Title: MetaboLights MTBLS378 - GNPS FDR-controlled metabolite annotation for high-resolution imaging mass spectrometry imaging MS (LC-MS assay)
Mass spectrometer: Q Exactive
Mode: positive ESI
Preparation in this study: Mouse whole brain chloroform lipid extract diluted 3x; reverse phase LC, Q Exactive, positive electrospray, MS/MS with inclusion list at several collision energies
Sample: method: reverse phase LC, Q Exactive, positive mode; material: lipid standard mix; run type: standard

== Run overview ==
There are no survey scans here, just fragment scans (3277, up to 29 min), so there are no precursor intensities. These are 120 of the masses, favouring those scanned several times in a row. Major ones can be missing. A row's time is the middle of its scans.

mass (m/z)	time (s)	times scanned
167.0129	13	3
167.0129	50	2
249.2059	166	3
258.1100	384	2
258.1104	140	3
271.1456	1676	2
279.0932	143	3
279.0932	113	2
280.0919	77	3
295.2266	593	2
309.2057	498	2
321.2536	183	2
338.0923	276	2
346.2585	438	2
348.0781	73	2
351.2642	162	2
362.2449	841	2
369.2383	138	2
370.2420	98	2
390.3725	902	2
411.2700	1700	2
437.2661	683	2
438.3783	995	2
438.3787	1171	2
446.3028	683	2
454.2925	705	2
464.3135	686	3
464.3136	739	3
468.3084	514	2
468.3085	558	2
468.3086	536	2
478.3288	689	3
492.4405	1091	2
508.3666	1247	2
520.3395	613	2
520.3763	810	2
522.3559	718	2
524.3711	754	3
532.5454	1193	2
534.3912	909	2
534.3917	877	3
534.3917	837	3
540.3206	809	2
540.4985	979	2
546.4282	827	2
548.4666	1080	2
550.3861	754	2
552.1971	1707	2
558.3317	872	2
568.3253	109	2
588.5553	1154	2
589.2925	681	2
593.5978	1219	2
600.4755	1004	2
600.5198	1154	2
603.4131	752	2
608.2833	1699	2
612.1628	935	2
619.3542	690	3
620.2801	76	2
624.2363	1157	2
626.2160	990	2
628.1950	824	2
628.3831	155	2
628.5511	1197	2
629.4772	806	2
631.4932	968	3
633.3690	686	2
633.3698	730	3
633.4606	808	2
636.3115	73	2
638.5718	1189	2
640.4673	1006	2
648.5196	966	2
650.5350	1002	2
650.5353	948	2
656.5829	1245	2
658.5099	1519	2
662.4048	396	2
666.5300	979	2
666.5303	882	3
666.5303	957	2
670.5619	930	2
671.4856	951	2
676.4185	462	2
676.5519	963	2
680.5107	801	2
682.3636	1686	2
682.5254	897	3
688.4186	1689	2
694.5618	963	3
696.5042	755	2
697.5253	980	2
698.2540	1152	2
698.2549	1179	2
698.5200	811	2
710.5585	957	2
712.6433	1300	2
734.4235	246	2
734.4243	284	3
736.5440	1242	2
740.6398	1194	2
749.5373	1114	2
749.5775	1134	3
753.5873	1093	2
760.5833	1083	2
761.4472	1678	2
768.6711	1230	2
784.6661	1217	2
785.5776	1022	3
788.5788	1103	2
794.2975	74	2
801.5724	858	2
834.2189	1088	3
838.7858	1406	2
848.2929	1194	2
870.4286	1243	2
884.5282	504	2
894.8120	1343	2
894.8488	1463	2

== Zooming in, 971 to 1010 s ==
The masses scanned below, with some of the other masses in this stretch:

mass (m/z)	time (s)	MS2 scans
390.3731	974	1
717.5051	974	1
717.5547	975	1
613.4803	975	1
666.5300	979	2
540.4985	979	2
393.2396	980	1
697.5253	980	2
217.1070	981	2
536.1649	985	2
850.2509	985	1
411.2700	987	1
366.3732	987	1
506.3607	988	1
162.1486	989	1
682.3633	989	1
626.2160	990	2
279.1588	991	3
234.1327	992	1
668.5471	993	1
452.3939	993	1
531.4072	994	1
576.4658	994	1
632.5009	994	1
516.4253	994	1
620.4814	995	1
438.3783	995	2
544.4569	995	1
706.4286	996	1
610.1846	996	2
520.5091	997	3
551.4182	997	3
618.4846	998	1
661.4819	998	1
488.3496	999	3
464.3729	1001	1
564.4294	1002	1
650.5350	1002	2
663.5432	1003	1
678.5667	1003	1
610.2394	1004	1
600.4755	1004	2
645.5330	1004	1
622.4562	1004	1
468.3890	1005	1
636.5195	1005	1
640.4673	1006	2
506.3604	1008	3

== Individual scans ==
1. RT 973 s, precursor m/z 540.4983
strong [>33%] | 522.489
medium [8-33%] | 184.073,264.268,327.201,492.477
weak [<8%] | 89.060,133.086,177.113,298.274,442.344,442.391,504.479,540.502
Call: The ion is C33H66NO4+.
Assigned peaks: 540.502 C33H66NO4+ (precursor) | 522.489 C33H64NO3+ | 504.479 C33H62NO2+ | 442.391 C26H52NO4+

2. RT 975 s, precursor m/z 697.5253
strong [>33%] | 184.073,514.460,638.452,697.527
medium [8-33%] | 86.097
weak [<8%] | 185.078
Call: Likely formula C37H75N2O6P ([M+Na]+, ion C37H75N2NaO6P+).
Assigned peaks: 697.527 C37H75N2NaO6P+ (precursor) | 638.452 C34H66NNaO6P+ | 514.460 C32H61NNaO2+ | 86.097 C5H12N+

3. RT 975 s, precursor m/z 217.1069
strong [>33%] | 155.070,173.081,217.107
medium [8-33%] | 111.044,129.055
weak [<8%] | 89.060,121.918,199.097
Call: [M+H]+ of C10H16O5; best candidate, uncertain: Lactone G (AA-DEG), O=C1CCCCC(=O)OCCOCCO1. This scan alone may not settle the call.
Assigned peaks: 217.107 C10H17O5+ (precursor) | 199.097 C10H15O4+ | 173.081 C8H13O4+ | 155.070 C8H11O3+ | 129.055 C6H9O3+ | 111.044 C6H7O2+ | 89.060 C4H9O2+
Chance of each structure for C10H16O5 [M+H]+: Lactone G (AA-DEG), O=C1CCCCC(=O)OCCOCCO1 (0.58) | none of these (0.42)

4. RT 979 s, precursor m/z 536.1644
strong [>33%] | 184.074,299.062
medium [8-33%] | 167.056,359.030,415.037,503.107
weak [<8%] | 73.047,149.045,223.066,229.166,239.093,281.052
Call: Reads as siloxane background ion.

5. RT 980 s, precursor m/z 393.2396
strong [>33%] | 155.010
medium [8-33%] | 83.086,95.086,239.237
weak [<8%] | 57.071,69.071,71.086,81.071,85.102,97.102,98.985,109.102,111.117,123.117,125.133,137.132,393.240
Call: Best ion formula, uncertain: C19H38O6P+. Likely class: Glycerophospholipids.
Assigned peaks: 393.240 C19H38O6P+ (precursor) | 239.237 C16H31O+ | 155.010 C3H8O5P+ | 123.117 C9H15+ | 109.102 C8H13+ | 97.102 C7H13+ | 95.086 C7H11+ | 85.102 C6H13+ | 83.086 C6H11+ | 81.071 C6H9+ | 71.086 C5H11+ | 57.071 C4H9+
Chance of each structure for C19H37O6P [M+H]+: CPA(16:0/0:0), CCCCCCCCCCCCCCCC(=O)OCC1COP(=O)(O)O1 (0.26) | none of these (0.74)

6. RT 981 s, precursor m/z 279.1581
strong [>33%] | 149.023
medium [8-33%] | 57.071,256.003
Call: Tentatively Dibutyl phthalate, CCCCOC(=O)c1ccccc1C(=O)OCCCC or a related isomer (C16H22O4, [M+H]+). Likely class: Benzene and substituted derivatives.
Assigned peaks: 149.023 C8H5O3+ | 57.071 C4H9+

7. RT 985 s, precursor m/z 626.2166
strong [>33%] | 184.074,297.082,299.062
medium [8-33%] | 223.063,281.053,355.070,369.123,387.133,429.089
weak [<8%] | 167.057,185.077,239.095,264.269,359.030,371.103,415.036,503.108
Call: Reads as siloxane background ion.

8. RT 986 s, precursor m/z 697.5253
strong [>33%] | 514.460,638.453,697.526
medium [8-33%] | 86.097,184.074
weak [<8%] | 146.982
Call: Likely formula C37H75N2O6P ([M+Na]+, ion C37H75N2NaO6P+). Likely class: Sphingolipids.
Assigned peaks: 697.526 C37H75N2NaO6P+ (precursor) | 638.453 C34H66NNaO6P+ | 514.460 C32H61NNaO2+ | 86.097 C5H12N+

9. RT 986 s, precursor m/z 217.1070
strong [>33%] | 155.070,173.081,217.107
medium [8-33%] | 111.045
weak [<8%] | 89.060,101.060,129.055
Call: [M+H]+ of C10H16O5; best candidate, uncertain: Lactone G (AA-DEG), O=C1CCCCC(=O)OCCOCCO1. This scan alone may not settle the call.
Assigned peaks: 217.107 C10H17O5+ (precursor) | 173.081 C8H13O4+ | 155.070 C8H11O3+ | 129.055 C6H9O3+ | 111.045 C6H7O2+ | 89.060 C4H9O2+
Chance of each structure for C10H16O5 [M+H]+: Lactone G (AA-DEG), O=C1CCCCC(=O)OCCOCCO1 (0.58) | none of these (0.42)

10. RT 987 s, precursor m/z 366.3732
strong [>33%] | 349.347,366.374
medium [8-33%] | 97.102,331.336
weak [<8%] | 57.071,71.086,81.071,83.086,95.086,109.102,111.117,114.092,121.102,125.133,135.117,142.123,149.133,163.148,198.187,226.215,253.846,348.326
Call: The ion is C24H48NO+. Likely class: Fatty Acyls.
Assigned peaks: 366.374 C24H48NO+ (precursor) | 349.347 C24H45O+ | 331.336 C24H43+ | 198.187 C12H24NO+ | 163.148 C12H19+ | 149.133 C11H17+ | 142.123 C8H16NO+ | 135.117 C10H15+ | 125.133 C9H17+ | 121.102 C9H13+ | 114.092 C6H12NO+ | 111.117 C8H15+ | 109.102 C8H13+ | 97.102 C7H13+ | 95.086 C7H11+ | 83.086 C6H11+ | 81.071 C6H9+ | 71.086 C5H11+ | 57.071 C4H9+

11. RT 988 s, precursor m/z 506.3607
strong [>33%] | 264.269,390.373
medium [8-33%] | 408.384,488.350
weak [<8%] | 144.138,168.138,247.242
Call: Likely the lipid CerP 26:1;O2 (C26H52NO6P, [M+H]+).
Assigned peaks: 488.350 C26H51NO5P+ | 408.384 C26H50NO2+ | 264.269 C18H34N+

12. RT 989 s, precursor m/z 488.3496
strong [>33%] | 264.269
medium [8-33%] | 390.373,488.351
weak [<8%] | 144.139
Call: Likely the lipid CerP 26:1;O2 (C26H52NO6P, [M+H-H2O]+).
Assigned peaks: 488.351 C26H51NO5P+ (precursor) | 390.373 C26H48NO+ | 264.269 C18H34N+

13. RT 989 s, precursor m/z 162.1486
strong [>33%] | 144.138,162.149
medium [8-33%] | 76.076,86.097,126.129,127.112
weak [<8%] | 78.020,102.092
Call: The ion is C8H20NO2+.
Assigned peaks: 162.149 C8H20NO2+ (precursor) | 144.138 C8H18NO+ | 127.112 C8H15O+ | 126.129 C8H16N+ | 102.092 C5H12NO+ | 86.097 C5H12N+ | 76.076 C3H10NO+

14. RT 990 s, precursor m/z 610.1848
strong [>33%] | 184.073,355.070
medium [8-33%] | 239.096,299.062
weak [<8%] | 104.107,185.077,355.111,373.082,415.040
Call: Reads as siloxane background ion.

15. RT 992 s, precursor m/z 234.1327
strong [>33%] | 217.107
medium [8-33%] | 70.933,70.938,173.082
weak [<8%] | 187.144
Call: [M+NH4]+ of C10H16O5; best candidate, uncertain: Lactone G (AA-DEG), O=C1CCCCC(=O)OCCOCCO1. This scan alone may not settle the call.
Assigned peaks: 217.107 C10H17O5+ | 173.082 C8H13O4+
Chance of each structure for C10H16O5 [M+NH4]+: Lactone G (AA-DEG), O=C1CCCCC(=O)OCCOCCO1 (0.62) | none of these (0.38)

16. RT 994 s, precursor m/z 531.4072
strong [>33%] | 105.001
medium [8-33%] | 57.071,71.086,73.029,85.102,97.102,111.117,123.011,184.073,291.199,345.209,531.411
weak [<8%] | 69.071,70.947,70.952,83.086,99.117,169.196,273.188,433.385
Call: The ion is C30H59O5S+. Likely class: Carboxylic acids and derivatives.
Assigned peaks: 531.411 C30H59O5S+ (precursor) | 345.209 C18H33O4S+ | 291.199 C15H31O3S+ | 273.188 C15H29O2S+ | 123.011 C3H7O3S+ | 111.117 C8H15+ | 105.001 C3H5O2S+ | 97.102 C7H13+ | 85.102 C6H13+ | 73.029 C3H5O2+ | 71.086 C5H11+ | 57.071 C4H9+

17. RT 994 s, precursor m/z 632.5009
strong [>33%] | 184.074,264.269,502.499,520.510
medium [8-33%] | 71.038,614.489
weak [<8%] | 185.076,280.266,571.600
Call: Likely formula C35H70NO6P ([M+H]+, ion C35H71NO6P+).
Assigned peaks: 520.510 C34H66NO2+ | 502.499 C34H64NO+ | 264.269 C18H34N+
Chance of each structure for C35H70NO6P [M+H]+: CCCCCCCCCCCCCC=CC(O)C(COP(=O)(O)OC)NC(=O)CCCCCCCCCCCCCCC (0.44) | CCCCCCCCCCCCCC=CC(OC)C(COP(=O)(O)O)NC(=O)CCCCCCCCCCCCCCC (0.06) | none of these (0.50)

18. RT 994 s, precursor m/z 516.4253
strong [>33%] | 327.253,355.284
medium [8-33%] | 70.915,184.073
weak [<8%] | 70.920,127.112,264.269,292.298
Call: The ion is C29H58NO6+. Likely class: Glycerolipids.
Assigned peaks: 355.284 C21H39O4+ | 327.253 C19H35O4+ | 127.112 C8H15O+

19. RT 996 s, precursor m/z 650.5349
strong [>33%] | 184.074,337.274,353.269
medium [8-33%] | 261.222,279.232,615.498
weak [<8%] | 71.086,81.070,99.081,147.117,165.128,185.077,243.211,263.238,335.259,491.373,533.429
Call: Neutral losses: H2O + NH3 to 615.498. Low-mass fragments fit 99.081 C6H11O+.

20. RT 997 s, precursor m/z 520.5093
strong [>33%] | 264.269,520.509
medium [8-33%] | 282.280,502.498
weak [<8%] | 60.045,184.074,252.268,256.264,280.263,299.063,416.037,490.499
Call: The ion is C34H66NO2+. Likely class: Sphingolipids.
Assigned peaks: 520.509 C34H66NO2+ (precursor) | 502.498 C34H64NO+ | 282.280 C18H36NO+ | 280.263 C18H34NO+ | 264.269 C18H34N+ | 252.268 C17H34N+

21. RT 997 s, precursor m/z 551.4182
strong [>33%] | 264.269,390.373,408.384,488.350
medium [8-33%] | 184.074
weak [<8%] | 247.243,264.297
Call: Best ion formula, uncertain: C28H60N2O6P+.
Assigned peaks: 488.350 C26H51NO5P+ | 408.384 C26H50NO2+ | 390.373 C26H48NO+ | 264.269 C18H34N+
Chance of each structure for C28H56NO6P [M+NH4]+: CCCCCCCCCCCCCC=CC(O)C(COP(=O)(O)OCC)NC(=O)CCCCCCC (in silico) (0.09) | none of these (0.91)

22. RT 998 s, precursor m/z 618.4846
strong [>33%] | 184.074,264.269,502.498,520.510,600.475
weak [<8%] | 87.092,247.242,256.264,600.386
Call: Likely the lipid CerP 34:1;O2 (C34H68NO6P, [M+H]+).
Assigned peaks: 600.475 C34H67NO5P+ | 520.510 C34H66NO2+ | 264.269 C18H34N+

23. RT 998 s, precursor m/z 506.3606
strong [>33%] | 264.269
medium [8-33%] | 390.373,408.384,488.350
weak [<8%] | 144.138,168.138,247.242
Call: Likely the lipid CerP 26:1;O2 (C26H52NO6P, [M+H]+).
Assigned peaks: 488.350 C26H51NO5P+ | 408.384 C26H50NO2+ | 264.269 C18H34N+

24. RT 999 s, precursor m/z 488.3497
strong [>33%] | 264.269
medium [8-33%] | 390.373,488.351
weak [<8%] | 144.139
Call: Likely the lipid CerP 26:1;O2 (C26H52NO6P, [M+H-H2O]+).
Assigned peaks: 488.351 C26H51NO5P+ (precursor) | 390.373 C26H48NO+ | 264.269 C18H34N+

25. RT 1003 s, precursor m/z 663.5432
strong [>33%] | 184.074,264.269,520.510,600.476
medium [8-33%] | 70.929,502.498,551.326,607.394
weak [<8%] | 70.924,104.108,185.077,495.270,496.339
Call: SM 31:0;O2, C36H75N2O6P, [M+H]+; sphingomyelin by its class-specific fragments.
Assigned peaks: 600.476 C34H67NO5P+ | 520.510 C34H66NO2+ | 502.498 C34H64NO+ | 264.269 C18H34N+

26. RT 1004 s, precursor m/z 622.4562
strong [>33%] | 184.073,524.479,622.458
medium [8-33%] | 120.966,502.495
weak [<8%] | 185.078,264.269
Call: Best ion formula, uncertain: C34H66NNaO5P+. Another ion of the same compound would help confirm this.
Assigned peaks: 622.458 C34H66NNaO5P+ (precursor) | 264.269 C18H34N+

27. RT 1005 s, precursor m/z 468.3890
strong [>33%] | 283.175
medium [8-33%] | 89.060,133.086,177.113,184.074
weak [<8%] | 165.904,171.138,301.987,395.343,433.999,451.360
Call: Tentatively Hexaethylene glycol monododecyl ether, CCCCCCCCCCCCOCCOCCOCCOCCOCCOCCO or a related isomer (C24H50O7, [M+NH4]+). Likely class: Organooxygen compounds.
Assigned peaks: 283.175 C12H27O7+ | 171.138 C10H19O2+
Chance of each structure for C24H50O7 [M+NH4]+: Hexaethylene glycol monododecyl ether, CCCCCCCCCCCCOCCOCCOCCOCCOCCOCCO (0.26) | CCCCCCCCCCC(C)OCCOCCOCCOCCOCCOCCO (in silico) (0.04) | CCCCCCCC(CCCC)OCCOCCOCCOCCOCCOCCO (0.03) | none of these (0.67)

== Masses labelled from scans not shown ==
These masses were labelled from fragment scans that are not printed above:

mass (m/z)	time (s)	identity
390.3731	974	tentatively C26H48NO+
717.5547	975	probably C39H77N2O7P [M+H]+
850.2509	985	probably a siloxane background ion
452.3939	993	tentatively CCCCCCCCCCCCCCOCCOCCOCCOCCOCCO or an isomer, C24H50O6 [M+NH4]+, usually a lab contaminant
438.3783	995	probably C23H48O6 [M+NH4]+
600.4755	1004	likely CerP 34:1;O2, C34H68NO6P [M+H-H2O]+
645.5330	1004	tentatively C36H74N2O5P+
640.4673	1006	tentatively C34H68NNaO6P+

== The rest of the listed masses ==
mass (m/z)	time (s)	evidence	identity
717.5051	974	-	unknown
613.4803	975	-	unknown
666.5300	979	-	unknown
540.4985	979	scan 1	C33H66NO4+
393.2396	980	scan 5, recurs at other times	tentatively C19H38O6P+ (perhaps background, or a peak's tail)
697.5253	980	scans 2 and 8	probably C37H75N2O6P [M+Na]+
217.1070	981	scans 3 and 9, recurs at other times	tentatively Lactone G (AA-DEG), C10H16O5 [M+H]+, usually a lab contaminant (perhaps background, or a peak's tail)
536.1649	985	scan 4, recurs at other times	probably a siloxane background ion (perhaps background, or a peak's tail)
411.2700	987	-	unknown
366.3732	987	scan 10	C24H48NO+
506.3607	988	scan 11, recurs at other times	likely CerP 26:1;O2, C26H52NO6P [M+H]+, often an added standard (perhaps background, or a peak's tail)
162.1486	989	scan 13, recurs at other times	C8H20NO2+ (perhaps background, or a peak's tail)
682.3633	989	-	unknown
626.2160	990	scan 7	probably a siloxane background ion
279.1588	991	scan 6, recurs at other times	tentatively Dibutyl phthalate or an isomer, C16H22O4 [M+H]+, usually a lab contaminant (perhaps background, or a peak's tail)
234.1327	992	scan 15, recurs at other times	tentatively Lactone G (AA-DEG), C10H16O5 [M+NH4]+, usually a lab contaminant (perhaps background, or a peak's tail)
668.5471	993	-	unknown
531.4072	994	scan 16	C30H59O5S+
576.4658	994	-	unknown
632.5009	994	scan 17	probably C35H70NO6P [M+H]+
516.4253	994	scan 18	C29H58NO6+
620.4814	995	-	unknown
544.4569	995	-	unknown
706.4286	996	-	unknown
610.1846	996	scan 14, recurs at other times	probably a siloxane background ion (perhaps background, or a peak's tail)
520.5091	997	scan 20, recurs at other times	C34H66NO2+ (perhaps background, or a peak's tail)
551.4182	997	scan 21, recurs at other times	tentatively C28H60N2O6P+ (perhaps background, or a peak's tail)
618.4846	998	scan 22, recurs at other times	likely CerP 34:1;O2, C34H68NO6P [M+H]+ (perhaps background, or a peak's tail)
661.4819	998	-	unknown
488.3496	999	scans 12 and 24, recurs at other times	likely CerP 26:1;O2, C26H52NO6P [M+H-H2O]+, often an added standard (perhaps background, or a peak's tail)
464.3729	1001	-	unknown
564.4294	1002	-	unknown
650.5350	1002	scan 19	unknown
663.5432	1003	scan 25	SM 31:0;O2, C36H75N2O6P [M+H]+
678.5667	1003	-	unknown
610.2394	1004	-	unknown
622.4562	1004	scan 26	tentatively C34H66NNaO5P+
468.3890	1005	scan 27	tentatively Hexaethylene glycol monododecyl ether or an isomer, C24H50O7 [M+NH4]+, usually a lab contaminant
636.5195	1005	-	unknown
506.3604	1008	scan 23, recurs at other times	likely CerP 26:1;O2, C26H52NO6P [M+H]+, often an added standard (perhaps background, or a peak's tail)